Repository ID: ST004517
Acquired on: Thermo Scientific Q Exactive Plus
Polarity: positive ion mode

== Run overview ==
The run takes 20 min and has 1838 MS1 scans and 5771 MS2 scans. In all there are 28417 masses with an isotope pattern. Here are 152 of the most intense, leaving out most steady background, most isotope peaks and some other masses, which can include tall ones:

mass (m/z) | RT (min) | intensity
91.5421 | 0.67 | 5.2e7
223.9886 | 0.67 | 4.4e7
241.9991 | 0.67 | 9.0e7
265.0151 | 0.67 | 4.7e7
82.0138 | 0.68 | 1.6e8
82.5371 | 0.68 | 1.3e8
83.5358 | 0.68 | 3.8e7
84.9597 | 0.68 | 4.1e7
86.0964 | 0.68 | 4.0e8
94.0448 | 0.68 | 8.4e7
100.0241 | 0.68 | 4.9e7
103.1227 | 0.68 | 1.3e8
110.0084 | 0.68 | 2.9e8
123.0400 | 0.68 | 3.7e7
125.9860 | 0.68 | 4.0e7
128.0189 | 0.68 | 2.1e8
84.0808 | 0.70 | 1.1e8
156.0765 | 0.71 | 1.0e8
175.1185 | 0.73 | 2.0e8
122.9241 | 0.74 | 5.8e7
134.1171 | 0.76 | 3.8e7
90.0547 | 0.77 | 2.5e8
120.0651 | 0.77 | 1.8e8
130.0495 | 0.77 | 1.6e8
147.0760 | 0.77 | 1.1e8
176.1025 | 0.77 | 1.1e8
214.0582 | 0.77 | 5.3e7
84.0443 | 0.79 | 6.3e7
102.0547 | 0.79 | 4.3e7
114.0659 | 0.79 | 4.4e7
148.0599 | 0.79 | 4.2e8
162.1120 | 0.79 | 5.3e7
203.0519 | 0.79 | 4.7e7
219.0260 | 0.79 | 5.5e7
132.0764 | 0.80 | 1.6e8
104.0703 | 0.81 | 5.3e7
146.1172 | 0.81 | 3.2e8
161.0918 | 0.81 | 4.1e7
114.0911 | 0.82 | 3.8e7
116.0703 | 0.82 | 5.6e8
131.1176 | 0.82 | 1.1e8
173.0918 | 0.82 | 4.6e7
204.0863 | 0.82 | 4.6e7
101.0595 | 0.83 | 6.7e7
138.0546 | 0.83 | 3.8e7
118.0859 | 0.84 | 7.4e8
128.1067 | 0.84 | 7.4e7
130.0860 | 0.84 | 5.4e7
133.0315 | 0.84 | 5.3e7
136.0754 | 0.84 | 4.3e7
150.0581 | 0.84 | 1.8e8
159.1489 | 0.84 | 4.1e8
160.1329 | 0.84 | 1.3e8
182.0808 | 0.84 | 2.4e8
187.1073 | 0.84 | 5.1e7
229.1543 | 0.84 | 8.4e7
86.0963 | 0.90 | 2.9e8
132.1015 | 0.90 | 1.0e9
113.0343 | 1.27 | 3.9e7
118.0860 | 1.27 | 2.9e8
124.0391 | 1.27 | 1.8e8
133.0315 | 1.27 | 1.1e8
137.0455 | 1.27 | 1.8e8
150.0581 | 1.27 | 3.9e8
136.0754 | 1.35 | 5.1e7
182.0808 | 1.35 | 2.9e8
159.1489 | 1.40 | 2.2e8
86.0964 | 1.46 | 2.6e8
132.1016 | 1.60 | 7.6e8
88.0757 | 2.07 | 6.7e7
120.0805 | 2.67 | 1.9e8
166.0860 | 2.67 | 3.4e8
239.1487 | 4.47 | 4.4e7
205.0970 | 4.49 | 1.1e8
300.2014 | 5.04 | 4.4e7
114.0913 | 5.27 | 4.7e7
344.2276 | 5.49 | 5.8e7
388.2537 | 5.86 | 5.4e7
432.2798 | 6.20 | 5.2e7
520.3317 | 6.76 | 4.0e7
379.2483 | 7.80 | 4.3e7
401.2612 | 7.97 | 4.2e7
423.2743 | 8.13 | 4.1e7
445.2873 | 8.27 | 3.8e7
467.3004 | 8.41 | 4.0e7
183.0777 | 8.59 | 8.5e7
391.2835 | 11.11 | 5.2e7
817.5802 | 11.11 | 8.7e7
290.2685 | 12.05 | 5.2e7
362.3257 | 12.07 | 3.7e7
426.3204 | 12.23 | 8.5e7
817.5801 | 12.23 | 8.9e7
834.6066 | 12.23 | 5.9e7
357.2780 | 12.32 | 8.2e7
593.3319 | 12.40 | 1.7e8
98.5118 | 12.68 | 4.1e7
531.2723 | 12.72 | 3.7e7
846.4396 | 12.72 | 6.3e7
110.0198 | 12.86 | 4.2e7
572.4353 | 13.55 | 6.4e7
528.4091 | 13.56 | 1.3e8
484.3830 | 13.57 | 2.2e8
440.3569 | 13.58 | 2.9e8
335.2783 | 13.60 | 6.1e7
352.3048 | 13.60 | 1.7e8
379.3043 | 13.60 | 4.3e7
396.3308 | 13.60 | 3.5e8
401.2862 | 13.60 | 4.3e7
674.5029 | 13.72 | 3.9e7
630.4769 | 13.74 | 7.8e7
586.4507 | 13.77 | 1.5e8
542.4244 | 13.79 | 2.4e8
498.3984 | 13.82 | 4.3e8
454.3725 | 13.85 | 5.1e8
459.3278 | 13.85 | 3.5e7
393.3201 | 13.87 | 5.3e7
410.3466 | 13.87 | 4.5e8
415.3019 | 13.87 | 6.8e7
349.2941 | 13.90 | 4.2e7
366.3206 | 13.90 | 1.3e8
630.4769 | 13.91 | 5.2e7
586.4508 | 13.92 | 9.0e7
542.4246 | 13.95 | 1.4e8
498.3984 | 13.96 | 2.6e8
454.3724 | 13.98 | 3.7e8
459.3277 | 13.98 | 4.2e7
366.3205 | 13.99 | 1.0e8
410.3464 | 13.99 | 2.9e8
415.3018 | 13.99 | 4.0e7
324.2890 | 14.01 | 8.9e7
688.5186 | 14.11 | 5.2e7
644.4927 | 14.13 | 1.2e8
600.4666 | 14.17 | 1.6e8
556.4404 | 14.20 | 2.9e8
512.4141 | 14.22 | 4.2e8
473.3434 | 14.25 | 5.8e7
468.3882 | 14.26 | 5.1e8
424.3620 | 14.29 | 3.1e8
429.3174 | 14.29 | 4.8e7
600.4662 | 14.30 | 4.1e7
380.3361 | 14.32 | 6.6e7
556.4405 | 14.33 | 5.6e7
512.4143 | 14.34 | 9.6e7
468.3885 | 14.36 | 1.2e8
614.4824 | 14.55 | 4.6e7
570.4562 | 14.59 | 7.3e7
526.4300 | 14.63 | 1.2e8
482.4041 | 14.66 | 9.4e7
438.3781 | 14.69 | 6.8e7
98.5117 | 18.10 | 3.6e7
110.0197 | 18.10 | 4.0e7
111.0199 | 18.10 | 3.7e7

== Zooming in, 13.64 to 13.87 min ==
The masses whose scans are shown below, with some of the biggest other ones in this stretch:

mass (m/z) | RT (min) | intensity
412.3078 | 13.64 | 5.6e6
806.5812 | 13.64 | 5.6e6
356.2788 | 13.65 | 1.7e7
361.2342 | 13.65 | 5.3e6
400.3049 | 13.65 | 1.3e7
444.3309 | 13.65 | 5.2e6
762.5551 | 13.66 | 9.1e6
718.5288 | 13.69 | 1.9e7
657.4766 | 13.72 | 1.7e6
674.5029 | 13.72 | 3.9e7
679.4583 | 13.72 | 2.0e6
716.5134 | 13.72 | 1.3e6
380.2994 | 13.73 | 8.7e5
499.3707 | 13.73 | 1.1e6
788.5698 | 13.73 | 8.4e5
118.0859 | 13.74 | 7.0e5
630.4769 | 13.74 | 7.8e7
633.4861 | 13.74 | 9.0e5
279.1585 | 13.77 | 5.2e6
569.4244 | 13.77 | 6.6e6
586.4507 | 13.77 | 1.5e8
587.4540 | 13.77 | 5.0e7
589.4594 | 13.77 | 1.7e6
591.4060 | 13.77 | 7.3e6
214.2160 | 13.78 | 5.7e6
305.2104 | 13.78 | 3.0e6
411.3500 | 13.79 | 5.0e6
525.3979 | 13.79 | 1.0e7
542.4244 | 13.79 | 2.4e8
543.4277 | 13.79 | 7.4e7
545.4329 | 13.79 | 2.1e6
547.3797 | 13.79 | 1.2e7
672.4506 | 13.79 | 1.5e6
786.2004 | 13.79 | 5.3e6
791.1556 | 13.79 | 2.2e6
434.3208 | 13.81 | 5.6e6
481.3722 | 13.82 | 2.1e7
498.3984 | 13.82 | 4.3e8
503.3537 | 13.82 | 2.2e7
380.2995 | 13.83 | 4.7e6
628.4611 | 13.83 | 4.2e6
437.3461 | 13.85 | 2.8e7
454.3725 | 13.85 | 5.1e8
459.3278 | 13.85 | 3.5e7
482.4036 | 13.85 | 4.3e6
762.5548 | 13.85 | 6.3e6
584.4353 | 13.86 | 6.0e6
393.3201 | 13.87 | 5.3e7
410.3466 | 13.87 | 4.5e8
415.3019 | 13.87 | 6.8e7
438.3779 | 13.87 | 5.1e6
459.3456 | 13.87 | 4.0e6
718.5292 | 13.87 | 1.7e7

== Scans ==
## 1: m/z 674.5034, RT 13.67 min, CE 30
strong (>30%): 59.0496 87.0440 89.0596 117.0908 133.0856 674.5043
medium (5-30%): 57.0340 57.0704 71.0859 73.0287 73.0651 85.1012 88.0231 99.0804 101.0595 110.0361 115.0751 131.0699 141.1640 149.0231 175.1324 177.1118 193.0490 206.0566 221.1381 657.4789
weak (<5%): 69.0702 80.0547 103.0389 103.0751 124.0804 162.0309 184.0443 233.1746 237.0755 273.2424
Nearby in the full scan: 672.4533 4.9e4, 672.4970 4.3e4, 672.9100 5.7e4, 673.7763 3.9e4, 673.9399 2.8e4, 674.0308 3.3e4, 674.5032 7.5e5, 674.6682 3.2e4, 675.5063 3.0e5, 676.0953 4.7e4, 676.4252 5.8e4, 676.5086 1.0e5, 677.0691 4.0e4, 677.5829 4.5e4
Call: Tentative composition C33H72NO12+. This ion alone may not settle the call. Confidence 0.72.
Peak assignments:
  57.0340 C3H5O+
  57.0704 C4H9+
  59.0496 C3H7O+
  71.0859 C5H11+
  73.0287 C3H5O2+
  73.0651 C4H9O+
  85.1012 C6H13+
  87.0440 C4H7O2+
  89.0596 C4H9O2+
  99.0804 C6H11O+
  101.0595 C5H9O2+
  110.0361 C6H6O2+•
  115.0751 C6H11O2+
  117.0908 C6H13O2+
  131.0699 C6H11O3+
  133.0856 C6H13O3+
  141.1640 C10H21+
  149.0231 C8H5O3+
  175.1324 C9H19O3+
  177.1118 C8H17O4+
  184.0443 C4H10NO7+
  193.0490 C10H9O4+
  221.1381 C10H21O5+
  657.4789 C33H69O12+ loss of NH3
  674.5043 C33H72NO12+ (precursor)

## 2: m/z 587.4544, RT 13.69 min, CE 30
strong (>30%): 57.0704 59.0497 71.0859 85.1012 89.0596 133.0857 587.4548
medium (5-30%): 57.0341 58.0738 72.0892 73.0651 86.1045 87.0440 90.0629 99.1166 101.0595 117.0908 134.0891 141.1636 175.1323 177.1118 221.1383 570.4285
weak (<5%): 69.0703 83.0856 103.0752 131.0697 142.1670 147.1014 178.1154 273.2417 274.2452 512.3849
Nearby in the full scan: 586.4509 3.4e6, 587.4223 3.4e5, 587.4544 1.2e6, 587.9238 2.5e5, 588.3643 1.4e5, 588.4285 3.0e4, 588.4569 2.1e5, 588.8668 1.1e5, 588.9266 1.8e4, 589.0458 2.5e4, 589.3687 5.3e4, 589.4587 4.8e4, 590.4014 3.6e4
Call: [M+NH4]+ of C29H60O10; a weak lead is CCCCCCCCCCCOCCOCCOCCOCCOCCOCCOCCOCCOCCO or something close to it. The selected precursor is its M+1 isotope peak. Confidence 0.51.

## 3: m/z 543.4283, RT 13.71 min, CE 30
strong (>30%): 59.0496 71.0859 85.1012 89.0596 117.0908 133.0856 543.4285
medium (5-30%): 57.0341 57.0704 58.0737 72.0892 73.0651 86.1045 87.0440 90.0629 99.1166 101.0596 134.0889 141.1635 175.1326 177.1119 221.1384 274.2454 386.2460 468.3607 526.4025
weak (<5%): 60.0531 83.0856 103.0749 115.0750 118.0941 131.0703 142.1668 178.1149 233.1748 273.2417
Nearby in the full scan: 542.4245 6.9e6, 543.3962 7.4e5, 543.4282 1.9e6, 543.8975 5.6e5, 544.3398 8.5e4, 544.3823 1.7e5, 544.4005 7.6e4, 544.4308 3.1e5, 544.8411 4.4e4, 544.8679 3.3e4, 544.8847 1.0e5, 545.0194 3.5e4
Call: [M+NH4]+ of C27H56O9; a weak lead is CCCCCCCCCCOCC(C)OCCOCCOCCOCCOCCOCCOCCO or something close to it. The selected precursor is its M+1 isotope peak. Confidence 0.51.

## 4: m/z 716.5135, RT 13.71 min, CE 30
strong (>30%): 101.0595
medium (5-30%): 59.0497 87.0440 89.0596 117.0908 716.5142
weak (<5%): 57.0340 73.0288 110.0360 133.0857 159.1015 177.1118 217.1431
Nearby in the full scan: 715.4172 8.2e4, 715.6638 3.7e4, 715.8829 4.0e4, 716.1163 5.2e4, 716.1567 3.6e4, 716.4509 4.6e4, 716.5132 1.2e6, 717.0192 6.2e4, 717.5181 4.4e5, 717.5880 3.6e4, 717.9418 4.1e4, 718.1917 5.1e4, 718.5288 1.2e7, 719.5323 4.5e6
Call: Tentative composition C35H74NO13+. Confidence 0.70.
Peak assignments:
  59.0497 C3H7O+
  87.0440 C4H7O2+
  89.0596 C4H9O2+
  101.0595 C5H9O2+
  117.0908 C6H13O2+
  133.0857 C6H13O3+
  716.5142 C35H74NO13+ (precursor)

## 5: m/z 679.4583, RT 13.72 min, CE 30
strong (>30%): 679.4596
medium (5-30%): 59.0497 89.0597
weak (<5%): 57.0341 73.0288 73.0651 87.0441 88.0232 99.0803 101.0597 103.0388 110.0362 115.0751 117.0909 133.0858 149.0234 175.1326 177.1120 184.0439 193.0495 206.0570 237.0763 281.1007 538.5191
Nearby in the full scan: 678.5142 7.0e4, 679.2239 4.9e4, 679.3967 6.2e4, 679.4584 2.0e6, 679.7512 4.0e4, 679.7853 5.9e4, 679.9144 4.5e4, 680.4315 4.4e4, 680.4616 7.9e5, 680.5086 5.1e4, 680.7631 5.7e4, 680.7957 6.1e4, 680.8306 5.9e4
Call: Appears at about the same time as scan 1, and the two masses fit one molecule, C33H68O12, as [M+NH4]+ there and [M+Na]+ here. That would make the ion C33H68NaO12+.
Peak assignments:
  57.0341 C3H5O+
  59.0497 C3H7O+
  73.0288 C3H5O2+
  73.0651 C4H9O+
  87.0441 C4H7O2+
  89.0597 C4H9O2+
  99.0803 C6H11O+
  101.0597 C5H9O2+
  103.0388 C4H7O3+
  110.0362 C6H6O2+•
  115.0751 C6H11O2+
  117.0909 C6H13O2+
  133.0858 C6H13O3+
  149.0234 C8H5O3+
  175.1326 C9H19O3+
  177.1120 C8H17O4+
  193.0495 C10H9O4+
  206.0570 C11H10O4+•
  237.0763 C12H13O5+
  281.1007 C14H17O6+
  679.4596 C33H68NaO12+ (precursor)

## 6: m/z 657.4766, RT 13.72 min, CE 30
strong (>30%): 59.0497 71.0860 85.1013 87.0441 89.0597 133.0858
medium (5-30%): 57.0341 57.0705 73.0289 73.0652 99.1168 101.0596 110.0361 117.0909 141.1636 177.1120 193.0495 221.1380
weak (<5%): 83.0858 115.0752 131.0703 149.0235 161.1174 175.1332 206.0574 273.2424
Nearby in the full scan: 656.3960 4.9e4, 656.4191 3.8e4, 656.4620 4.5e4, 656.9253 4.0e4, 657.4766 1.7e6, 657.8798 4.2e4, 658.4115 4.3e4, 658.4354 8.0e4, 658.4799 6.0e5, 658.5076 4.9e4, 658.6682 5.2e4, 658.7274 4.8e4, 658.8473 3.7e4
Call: Appears at about the same time as scan 5, and the two masses fit one molecule, C33H68O12, as [M+Na]+ there and [M+H]+ here. [M+H]+ of C33H68O12; a weak lead is CCCCCCCCCCCOCCOCCOCCOCCOCCOCCOCCOCCOCCOCCOCCO or something close to it. Confidence 0.51.
Peak assignments:
  57.0341 C3H5O+
  57.0705 C4H9+
  59.0497 C3H7O+
  71.0860 C5H11+
  73.0289 C3H5O2+
  73.0652 C4H9O+
  85.1013 C6H13+
  87.0441 C4H7O2+
  89.0597 C4H9O2+
  99.1168 C7H15+
  101.0596 C5H9O2+
  115.0752 C6H11O2+
  117.0909 C6H13O2+
  131.0703 C6H11O3+
  133.0858 C6H13O3+
  141.1636 C10H21+
  175.1332 C9H19O3+
  177.1120 C8H17O4+
  193.0495 C10H9O4+
  221.1380 C10H21O5+
  273.2424 C16H33O3+

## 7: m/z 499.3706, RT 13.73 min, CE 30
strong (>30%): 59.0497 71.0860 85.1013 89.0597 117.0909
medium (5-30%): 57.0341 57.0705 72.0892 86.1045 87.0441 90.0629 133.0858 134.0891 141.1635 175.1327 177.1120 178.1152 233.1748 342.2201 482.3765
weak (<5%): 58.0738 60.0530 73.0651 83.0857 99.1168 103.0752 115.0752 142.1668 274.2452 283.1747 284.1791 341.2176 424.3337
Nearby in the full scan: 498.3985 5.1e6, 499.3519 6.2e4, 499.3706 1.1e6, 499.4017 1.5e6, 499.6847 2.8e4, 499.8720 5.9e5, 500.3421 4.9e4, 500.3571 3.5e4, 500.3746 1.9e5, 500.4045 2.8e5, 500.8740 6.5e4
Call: Ranked ion formulas (unconfirmed): C22H51N4O8+, score 0.25. Small ions: 141.1635 C10H21+, 133.0858 C6H13O3+, 117.0909 C6H13O2+, 89.0597 C4H9O2+, 87.0441 C4H7O2+, 85.1013 C6H13+, 71.0860 C5H11+, 59.0497 C3H7O+, 57.0705 C4H9+, 57.0341 C3H5O+. The spectrum may be mixed.

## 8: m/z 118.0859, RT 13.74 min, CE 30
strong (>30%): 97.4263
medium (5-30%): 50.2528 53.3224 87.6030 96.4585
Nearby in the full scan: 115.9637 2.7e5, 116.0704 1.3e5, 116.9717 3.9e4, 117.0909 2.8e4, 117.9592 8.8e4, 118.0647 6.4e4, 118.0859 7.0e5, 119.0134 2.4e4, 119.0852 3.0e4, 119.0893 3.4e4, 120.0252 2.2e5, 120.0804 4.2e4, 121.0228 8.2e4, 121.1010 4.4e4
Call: Tentative composition C5H12NO2+. This scan alone may not settle the call. Some main peaks are unassigned, so the spectrum may be mixed.

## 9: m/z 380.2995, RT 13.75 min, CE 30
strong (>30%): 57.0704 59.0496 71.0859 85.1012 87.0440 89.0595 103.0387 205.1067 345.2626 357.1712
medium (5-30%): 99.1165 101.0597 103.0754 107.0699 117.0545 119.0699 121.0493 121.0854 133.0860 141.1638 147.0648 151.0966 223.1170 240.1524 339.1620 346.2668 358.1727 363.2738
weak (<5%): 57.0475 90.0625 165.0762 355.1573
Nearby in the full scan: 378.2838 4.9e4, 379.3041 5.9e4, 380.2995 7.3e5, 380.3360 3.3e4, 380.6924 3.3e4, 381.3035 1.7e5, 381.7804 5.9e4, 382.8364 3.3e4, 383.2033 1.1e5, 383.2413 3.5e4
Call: Ion C19H42NO6+, likely [M+NH4]+ of C19H38O6; structure open. Confidence 0.78. Class: Carboxylic acids and derivatives.
Peak assignments:
  57.0704 C4H9+
  59.0496 C3H7O+
  71.0859 C5H11+
  85.1012 C6H13+
  87.0440 C4H7O2+
  89.0595 C4H9O2+
  99.1165 C7H15+
  101.0597 C5H9O2+
  103.0387 C4H7O3+
  103.0754 C5H11O2+
  107.0699 C4H11O3+
  117.0545 C5H9O3+
  119.0699 C5H11O3+
  121.0493 C4H9O4+
  121.0854 C5H13O3+
  133.0860 C6H13O3+
  141.1638 C10H21+
  147.0648 C6H11O4+
  151.0966 C6H15O4+
  165.0762 C6H13O5+
  205.1067 C9H17O5+
  223.1170 C9H19O6+
  345.2626 C19H37O5+ loss of H2O + NH3
  363.2738 C19H39O6+ loss of NH3

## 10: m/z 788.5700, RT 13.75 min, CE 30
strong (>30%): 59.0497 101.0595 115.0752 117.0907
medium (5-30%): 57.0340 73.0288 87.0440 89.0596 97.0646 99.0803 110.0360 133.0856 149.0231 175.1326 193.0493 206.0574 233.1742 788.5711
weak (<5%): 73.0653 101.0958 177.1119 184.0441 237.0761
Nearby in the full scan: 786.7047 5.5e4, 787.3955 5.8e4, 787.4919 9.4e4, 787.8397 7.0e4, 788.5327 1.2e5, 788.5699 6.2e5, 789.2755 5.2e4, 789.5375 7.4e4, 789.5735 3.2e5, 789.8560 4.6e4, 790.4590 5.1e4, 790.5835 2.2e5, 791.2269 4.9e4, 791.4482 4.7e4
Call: Small ions: 133.0856 C6H13O3+, 117.0907 C6H13O2+, 115.0752 C6H11O2+, 101.0595 C5H9O2+, 99.0803 C6H11O+, 97.0646 C6H9O+, 89.0596 C4H9O2+, 87.0440 C4H7O2+, 73.0288 C3H5O2+, 59.0497 C3H7O+, 57.0340 C3H5O+.

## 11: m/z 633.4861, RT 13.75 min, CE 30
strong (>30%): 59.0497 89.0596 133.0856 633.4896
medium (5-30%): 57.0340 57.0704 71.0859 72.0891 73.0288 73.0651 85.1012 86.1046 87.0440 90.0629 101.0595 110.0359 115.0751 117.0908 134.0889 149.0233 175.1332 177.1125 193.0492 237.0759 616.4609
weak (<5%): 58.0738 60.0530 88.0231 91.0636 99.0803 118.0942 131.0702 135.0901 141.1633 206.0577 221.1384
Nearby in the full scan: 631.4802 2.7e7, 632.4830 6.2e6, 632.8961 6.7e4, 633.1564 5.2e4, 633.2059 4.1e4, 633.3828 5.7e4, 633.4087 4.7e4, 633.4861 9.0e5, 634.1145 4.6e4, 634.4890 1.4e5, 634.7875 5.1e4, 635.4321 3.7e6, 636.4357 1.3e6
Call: Precursor loses NH3 to 616.4609. Small ions: 133.0856 C6H13O3+, 117.0908 C6H13O2+, 115.0751 C6H11O2+, 101.0595 C5H9O2+, 89.0596 C4H9O2+, 87.0440 C4H7O2+, 85.1012 C6H13+, 73.0651 C4H9O+, 73.0288 C3H5O2+, 71.0859 C5H11+, 59.0497 C3H7O+, 57.0704 C4H9+, 57.0340 C3H5O+.

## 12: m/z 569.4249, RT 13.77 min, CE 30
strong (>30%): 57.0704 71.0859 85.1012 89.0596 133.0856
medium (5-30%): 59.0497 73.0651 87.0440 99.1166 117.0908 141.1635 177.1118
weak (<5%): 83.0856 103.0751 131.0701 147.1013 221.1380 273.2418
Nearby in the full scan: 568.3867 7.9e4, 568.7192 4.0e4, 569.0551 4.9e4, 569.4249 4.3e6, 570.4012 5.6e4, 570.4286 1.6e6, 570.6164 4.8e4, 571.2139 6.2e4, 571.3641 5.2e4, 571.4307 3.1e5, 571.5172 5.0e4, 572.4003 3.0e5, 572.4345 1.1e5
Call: [M+H]+ of C29H60O10; a weak lead is CCCCCCCCCCCOCCOCCOCCOCCOCCOCCOCCOCCOCCO or something close to it. Confidence 0.52. Class: Organooxygen compounds.
Peak assignments:
  57.0704 C4H9+
  59.0497 C3H7O+
  71.0859 C5H11+
  73.0651 C4H9O+
  83.0856 C6H11+
  85.1012 C6H13+
  87.0440 C4H7O2+
  89.0596 C4H9O2+
  99.1166 C7H15+
  117.0908 C6H13O2+
  131.0701 C6H11O3+
  133.0856 C6H13O3+
  141.1635 C10H21+
  177.1118 C8H17O4+
  221.1380 C10H21O5+
  273.2418 C16H33O3+

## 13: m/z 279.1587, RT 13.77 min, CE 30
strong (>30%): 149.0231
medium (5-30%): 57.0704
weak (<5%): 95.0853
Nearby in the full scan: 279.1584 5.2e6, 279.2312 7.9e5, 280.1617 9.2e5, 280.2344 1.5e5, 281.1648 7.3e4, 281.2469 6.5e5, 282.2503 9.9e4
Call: [M+H]+ of C16H22O4; a weak lead is Dibutyl phthalate, CCCCOC(=O)c1ccccc1C(=O)OCCCC or something close to it. Confidence 0.67.
Peak assignments:
  57.0704 C4H9+
  149.0231 C8H5O3+

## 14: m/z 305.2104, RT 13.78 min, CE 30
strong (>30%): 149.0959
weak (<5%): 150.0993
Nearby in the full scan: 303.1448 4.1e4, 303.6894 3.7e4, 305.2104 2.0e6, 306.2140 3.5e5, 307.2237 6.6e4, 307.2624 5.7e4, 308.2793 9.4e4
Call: Ion C19H29O3+, likely [M+H]+ of C19H28O3; structure open. Confidence 0.97.
Structure candidates for C19H28O3 [M+H]+, most likely first:
  Cc1cc(C)c2c(c1C)OC(C)(CCCC(C)C(=O)O)CC2 (in silico) 15%
  none of these 85%
Peak assignments:
  149.0959 C10H13O+

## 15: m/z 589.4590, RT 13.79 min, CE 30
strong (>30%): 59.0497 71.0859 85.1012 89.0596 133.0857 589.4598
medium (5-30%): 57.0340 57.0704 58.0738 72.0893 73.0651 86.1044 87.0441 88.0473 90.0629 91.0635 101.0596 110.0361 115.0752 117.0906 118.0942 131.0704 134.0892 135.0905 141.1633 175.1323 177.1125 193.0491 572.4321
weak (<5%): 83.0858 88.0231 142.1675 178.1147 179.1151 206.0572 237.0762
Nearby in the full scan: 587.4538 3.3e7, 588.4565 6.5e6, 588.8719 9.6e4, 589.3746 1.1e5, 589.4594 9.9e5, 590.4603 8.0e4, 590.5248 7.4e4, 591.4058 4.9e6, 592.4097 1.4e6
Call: Precursor loses NH3 to 572.4321. Small ions: 141.1633 C10H21+, 133.0857 C6H13O3+, 131.0704 C6H11O3+, 117.0906 C6H13O2+, 115.0752 C6H11O2+, 101.0596 C5H9O2+, 89.0596 C4H9O2+, 87.0441 C4H7O2+, 85.1012 C6H13+, 73.0651 C4H9O+, 71.0859 C5H11+, 59.0497 C3H7O+, 57.0704 C4H9+, 57.0340 C3H5O+.

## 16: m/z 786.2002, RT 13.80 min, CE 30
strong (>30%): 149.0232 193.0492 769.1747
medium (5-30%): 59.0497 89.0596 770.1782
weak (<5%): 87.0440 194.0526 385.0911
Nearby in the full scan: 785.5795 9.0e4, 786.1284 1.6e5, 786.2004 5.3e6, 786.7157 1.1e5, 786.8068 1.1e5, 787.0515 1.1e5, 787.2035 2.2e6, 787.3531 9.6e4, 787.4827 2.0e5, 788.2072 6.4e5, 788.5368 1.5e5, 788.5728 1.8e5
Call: Likely O=C1OCCOC(=O)c2ccc(cc2)C(=O)OCCOC(=O)c2ccc(cc2)C(=O)OCCOC(=O)c2ccc(cc2)C(=O)OCCOC(=O)c2ccc1cc2 (C40H32O16, [M+NH4]+). Confidence 0.74.
Structure candidates for C40H32O16 [M+NH4]+, most likely first:
  O=C1OCCOC(=O)c2ccc(cc2)C(=O)OCCOC(=O)c2ccc(cc2)C(=O)OCCOC(=O)c2ccc(cc2)C(=O)OCCOC(=O)c2ccc1cc2 74%
  none of these 26%
Peak assignments:
  59.0497 C3H7O+
  89.0596 C4H9O2+
  149.0232 C8H5O3+
  193.0492 C10H9O4+
  385.0911 C20H17O8+
  769.1747 C40H33O16+ loss of NH3

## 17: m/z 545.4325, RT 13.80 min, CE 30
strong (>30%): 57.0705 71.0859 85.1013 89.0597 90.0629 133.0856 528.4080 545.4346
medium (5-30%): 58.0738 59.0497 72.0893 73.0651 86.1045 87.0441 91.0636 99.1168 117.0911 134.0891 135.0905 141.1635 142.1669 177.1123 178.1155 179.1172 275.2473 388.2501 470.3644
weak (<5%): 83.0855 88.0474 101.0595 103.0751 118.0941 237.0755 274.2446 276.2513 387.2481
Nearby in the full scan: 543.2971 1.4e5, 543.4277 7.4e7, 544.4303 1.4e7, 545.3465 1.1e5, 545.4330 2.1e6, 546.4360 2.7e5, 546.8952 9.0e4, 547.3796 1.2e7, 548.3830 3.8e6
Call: Small ions: 141.1635 C10H21+, 133.0856 C6H13O3+, 117.0911 C6H13O2+, 99.1168 C7H15+, 89.0597 C4H9O2+, 87.0441 C4H7O2+, 85.1013 C6H13+, 73.0651 C4H9O+, 71.0859 C5H11+, 59.0497 C3H7O+, 57.0705 C4H9+.

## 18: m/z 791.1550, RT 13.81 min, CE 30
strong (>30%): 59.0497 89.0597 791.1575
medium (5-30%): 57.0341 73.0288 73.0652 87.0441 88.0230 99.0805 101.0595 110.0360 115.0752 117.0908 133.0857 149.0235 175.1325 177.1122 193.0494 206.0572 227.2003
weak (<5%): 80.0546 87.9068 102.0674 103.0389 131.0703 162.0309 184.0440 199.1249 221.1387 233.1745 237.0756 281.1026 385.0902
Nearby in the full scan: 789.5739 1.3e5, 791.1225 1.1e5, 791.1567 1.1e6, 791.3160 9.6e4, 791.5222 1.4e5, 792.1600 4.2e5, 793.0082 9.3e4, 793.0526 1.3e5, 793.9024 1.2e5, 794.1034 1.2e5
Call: Elutes with scan 16, and together they fit one molecule, C40H32O16, as [M+NH4]+ there and [M+Na]+ here. Tentatively O=C1OCCOC(=O)c2ccc(cc2)C(=O)OCCOC(=O)c2ccc(cc2)C(=O)OCCOC(=O)c2ccc(cc2)C(=O)OCCOC(=O)c2ccc1cc2 (C40H32O16, [M+Na]+). This ion alone may not settle the call. Confidence 0.65.
Peak assignments:
  57.0341 C3H5O+
  59.0497 C3H7O+
  73.0288 C3H5O2+
  73.0652 C4H9O+
  87.0441 C4H7O2+
  89.0597 C4H9O2+
  99.0805 C6H11O+
  101.0595 C5H9O2+
  103.0389 C4H7O3+
  110.0360 C6H6O2+•
  115.0752 C6H11O2+
  117.0908 C6H13O2+
  133.0857 C6H13O3+
  149.0235 C8H5O3+
  177.1122 C8H17O4+
  193.0494 C10H9O4+
  206.0572 C11H10O4+•
  237.0756 C12H13O5+
  791.1575 C40H32NaO16+ (precursor)

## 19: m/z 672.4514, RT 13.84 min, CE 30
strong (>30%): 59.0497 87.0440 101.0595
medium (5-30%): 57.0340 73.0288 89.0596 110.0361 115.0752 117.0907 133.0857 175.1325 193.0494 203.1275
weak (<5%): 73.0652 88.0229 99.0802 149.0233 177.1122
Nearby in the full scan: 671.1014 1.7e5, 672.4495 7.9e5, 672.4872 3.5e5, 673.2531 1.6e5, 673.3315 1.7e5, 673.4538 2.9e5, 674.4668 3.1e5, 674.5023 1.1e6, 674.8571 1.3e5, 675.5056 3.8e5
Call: Tentative composition C32H66NO13+. The call may need more than this one scan. Confidence 0.57.
Peak assignments:
  57.0340 C3H5O+
  59.0497 C3H7O+
  73.0288 C3H5O2+
  87.0440 C4H7O2+
  89.0596 C4H9O2+
  101.0595 C5H9O2+
  115.0752 C6H11O2+
  117.0907 C6H13O2+
  133.0857 C6H13O3+
  175.1325 C9H19O3+
  177.1122 C8H17O4+
  193.0494 C10H9O4+
  203.1275 C10H19O4+

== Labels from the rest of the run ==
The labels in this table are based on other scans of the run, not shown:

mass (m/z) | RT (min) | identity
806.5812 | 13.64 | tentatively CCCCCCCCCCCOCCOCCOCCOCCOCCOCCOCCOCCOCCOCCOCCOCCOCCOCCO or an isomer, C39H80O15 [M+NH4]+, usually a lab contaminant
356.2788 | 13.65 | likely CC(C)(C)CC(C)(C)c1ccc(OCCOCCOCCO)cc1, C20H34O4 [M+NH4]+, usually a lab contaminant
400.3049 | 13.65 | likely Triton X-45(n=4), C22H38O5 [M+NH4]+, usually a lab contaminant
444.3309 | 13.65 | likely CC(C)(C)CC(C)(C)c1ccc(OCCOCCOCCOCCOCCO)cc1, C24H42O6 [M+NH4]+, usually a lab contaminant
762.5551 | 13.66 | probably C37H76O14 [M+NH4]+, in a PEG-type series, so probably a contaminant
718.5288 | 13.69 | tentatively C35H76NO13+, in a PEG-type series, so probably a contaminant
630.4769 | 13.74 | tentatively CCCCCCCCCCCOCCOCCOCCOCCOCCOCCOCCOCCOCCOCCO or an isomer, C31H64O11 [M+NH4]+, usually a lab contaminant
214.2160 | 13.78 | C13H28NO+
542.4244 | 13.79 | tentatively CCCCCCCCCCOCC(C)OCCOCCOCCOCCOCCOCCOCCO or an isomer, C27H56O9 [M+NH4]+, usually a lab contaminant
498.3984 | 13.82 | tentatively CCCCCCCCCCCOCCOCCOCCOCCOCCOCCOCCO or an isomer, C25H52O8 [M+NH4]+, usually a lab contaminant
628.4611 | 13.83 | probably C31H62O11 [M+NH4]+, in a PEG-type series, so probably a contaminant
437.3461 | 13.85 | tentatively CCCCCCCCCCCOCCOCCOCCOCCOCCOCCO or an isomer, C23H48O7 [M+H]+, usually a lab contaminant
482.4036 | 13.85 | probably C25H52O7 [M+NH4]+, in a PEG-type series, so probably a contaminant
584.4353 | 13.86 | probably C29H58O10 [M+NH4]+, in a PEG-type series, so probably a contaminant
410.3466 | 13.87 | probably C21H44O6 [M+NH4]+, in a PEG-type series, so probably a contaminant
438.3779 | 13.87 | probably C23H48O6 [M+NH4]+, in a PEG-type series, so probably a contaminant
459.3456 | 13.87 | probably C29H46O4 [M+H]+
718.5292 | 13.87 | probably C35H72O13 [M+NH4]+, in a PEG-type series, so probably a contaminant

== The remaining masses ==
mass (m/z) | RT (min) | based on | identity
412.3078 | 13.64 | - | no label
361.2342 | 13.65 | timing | probably [M+Na]+ of the molecule that gives 356.2788 (likely CC(C)(C)CC(C)(C)c1ccc(OCCOCCOCCO)cc1), usually a lab contaminant
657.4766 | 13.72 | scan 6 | tentatively CCCCCCCCCCCOCCOCCOCCOCCOCCOCCOCCOCCOCCOCCOCCO or an isomer, C33H68O12 [M+H]+, usually a lab contaminant
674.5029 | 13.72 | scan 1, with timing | probably [M+NH4]+ of the molecule that gives 657.4766 (C33H68O12), usually a lab contaminant
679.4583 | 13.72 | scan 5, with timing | probably [M+Na]+ of the molecule that gives 657.4766 (C33H68O12), usually a lab contaminant
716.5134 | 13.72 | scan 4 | tentatively C35H74NO13+
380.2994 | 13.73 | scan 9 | probably C19H38O6 [M+NH4]+
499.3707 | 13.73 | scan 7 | no label
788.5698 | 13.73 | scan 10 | no label
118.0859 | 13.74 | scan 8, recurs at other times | tentatively C5H12NO2+ (the spectrum may be mixed) (perhaps background, or a peak's tail)
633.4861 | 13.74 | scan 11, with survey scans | probably an isotope peak of 630.4769
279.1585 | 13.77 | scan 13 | tentatively Dibutyl phthalate or an isomer, C16H22O4 [M+H]+, usually a lab contaminant
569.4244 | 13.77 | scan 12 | tentatively CCCCCCCCCCCOCCOCCOCCOCCOCCOCCOCCOCCOCCO or an isomer, C29H60O10 [M+H]+, usually a lab contaminant
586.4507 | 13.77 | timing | probably [M+NH4]+ of the molecule that gives 569.4244 (tentatively CCCCCCCCCCCOCCOCCOCCOCCOCCOCCOCCOCCOCCO or an isomer), usually a lab contaminant
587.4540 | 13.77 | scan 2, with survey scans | probably an isotope peak of 586.4507
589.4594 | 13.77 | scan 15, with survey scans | probably an isotope peak of 586.4507
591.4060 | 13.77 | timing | probably [M+Na]+ of the molecule that gives 569.4244 (tentatively CCCCCCCCCCCOCCOCCOCCOCCOCCOCCOCCOCCOCCO or an isomer), usually a lab contaminant
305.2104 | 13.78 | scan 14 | probably C19H28O3 [M+H]+
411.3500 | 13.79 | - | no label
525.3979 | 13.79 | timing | probably [M+H]+ of the molecule that gives 542.4244 (tentatively CCCCCCCCCCOCC(C)OCCOCCOCCOCCOCCOCCOCCO or an isomer), usually a lab contaminant
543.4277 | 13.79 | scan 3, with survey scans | probably an isotope peak of 542.4244
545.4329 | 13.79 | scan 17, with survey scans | probably an isotope peak of 542.4244
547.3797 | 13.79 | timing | probably [M+Na]+ of the molecule that gives 542.4244 (tentatively CCCCCCCCCCOCC(C)OCCOCCOCCOCCOCCOCCOCCO or an isomer), usually a lab contaminant
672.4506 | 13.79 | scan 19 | tentatively C32H66NO13+
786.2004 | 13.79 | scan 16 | likely O=C1OCCOC(=O)c2ccc(cc2)C(=O)OCCOC(=O)c2ccc(cc2)C(=O)OCCOC(=O)c2ccc(cc2)C(=O)OCCOC(=O)c2ccc1cc2, C40H32O16 [M+NH4]+, usually a lab contaminant
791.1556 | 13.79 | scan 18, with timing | probably [M+Na]+ of the molecule that gives 786.2004 (C40H32O16), usually a lab contaminant
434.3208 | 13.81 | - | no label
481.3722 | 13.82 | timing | probably [M+H]+ of the molecule that gives 498.3984 (tentatively CCCCCCCCCCCOCCOCCOCCOCCOCCOCCOCCO or an isomer), usually a lab contaminant
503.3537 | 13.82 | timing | probably [M+Na]+ of the molecule that gives 498.3984 (tentatively CCCCCCCCCCCOCCOCCOCCOCCOCCOCCOCCO or an isomer), usually a lab contaminant
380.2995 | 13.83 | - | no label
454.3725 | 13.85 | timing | probably [M+NH4]+ of the molecule that gives 437.3461 (tentatively CCCCCCCCCCCOCCOCCOCCOCCOCCOCCO or an isomer), usually a lab contaminant
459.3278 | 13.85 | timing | probably [M+Na]+ of the molecule that gives 437.3461 (tentatively CCCCCCCCCCCOCCOCCOCCOCCOCCOCCO or an isomer), usually a lab contaminant
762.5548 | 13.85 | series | likely an ethoxylated polymer, one of a series 44.026 Da apart in neutral mass
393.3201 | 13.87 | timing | probably [M+H]+ of the molecule that gives 410.3466 (C21H44O6), in a PEG-type series, so probably a contaminant
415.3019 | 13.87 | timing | probably [M+Na]+ of the molecule that gives 410.3466 (C21H44O6), in a PEG-type series, so probably a contaminant

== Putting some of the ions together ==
- At 13.65 min, 2 masses probably come from one molecule, likely CC(C)(C)CC(C)(C)c1ccc(OCCOCCOCCO)cc1 (C20H34O4), usually a lab contaminant: 356.2788 [M+NH4]+ and 361.2342 [M+Na]+.
- At 13.72 min, 3 masses probably come from one molecule, tentatively CCCCCCCCCCCOCCOCCOCCOCCOCCOCCOCCOCCOCCOCCOCCO or an isomer (C33H68O12), usually a lab contaminant: 657.4766 [M+H]+, 679.4583 [M+Na]+ and 674.5029 [M+NH4]+.
- At 13.77 min, 3 masses probably come from one molecule, tentatively CCCCCCCCCCCOCCOCCOCCOCCOCCOCCOCCOCCOCCO or an isomer (C29H60O10), usually a lab contaminant: 569.4244 [M+H]+, 591.4060 [M+Na]+ and 586.4507 [M+NH4]+.
- At 13.79 min, 2 masses probably come from one molecule, likely O=C1OCCOC(=O)c2ccc(cc2)C(=O)OCCOC(=O)c2ccc(cc2)C(=O)OCCOC(=O)c2ccc(cc2)C(=O)OCCOC(=O)c2ccc1cc2 (C40H32O16), usually a lab contaminant: 786.2004 [M+NH4]+ and 791.1556 [M+Na]+.
- At 13.79 min, 3 masses probably come from one molecule, tentatively CCCCCCCCCCOCC(C)OCCOCCOCCOCCOCCOCCOCCO or an isomer (C27H56O9), usually a lab contaminant: 542.4244 [M+NH4]+, 525.3979 [M+H]+ and 547.3797 [M+Na]+.
- At 13.82 min, 3 masses probably come from one molecule, tentatively CCCCCCCCCCCOCCOCCOCCOCCOCCOCCOCCO or an isomer (C25H52O8), usually a lab contaminant: 498.3984 [M+NH4]+, 481.3722 [M+H]+ and 503.3537 [M+Na]+.
- At 13.85 min, 3 masses probably come from one molecule, tentatively CCCCCCCCCCCOCCOCCOCCOCCOCCOCCO or an isomer (C23H48O7), usually a lab contaminant: 437.3461 [M+H]+, 459.3278 [M+Na]+ and 454.3725 [M+NH4]+.
- At 13.87 min, 3 masses probably come from one molecule, C21H44O6, in a PEG-type series, so probably a contaminant: 410.3466 [M+NH4]+, 393.3201 [M+H]+ and 415.3019 [M+Na]+.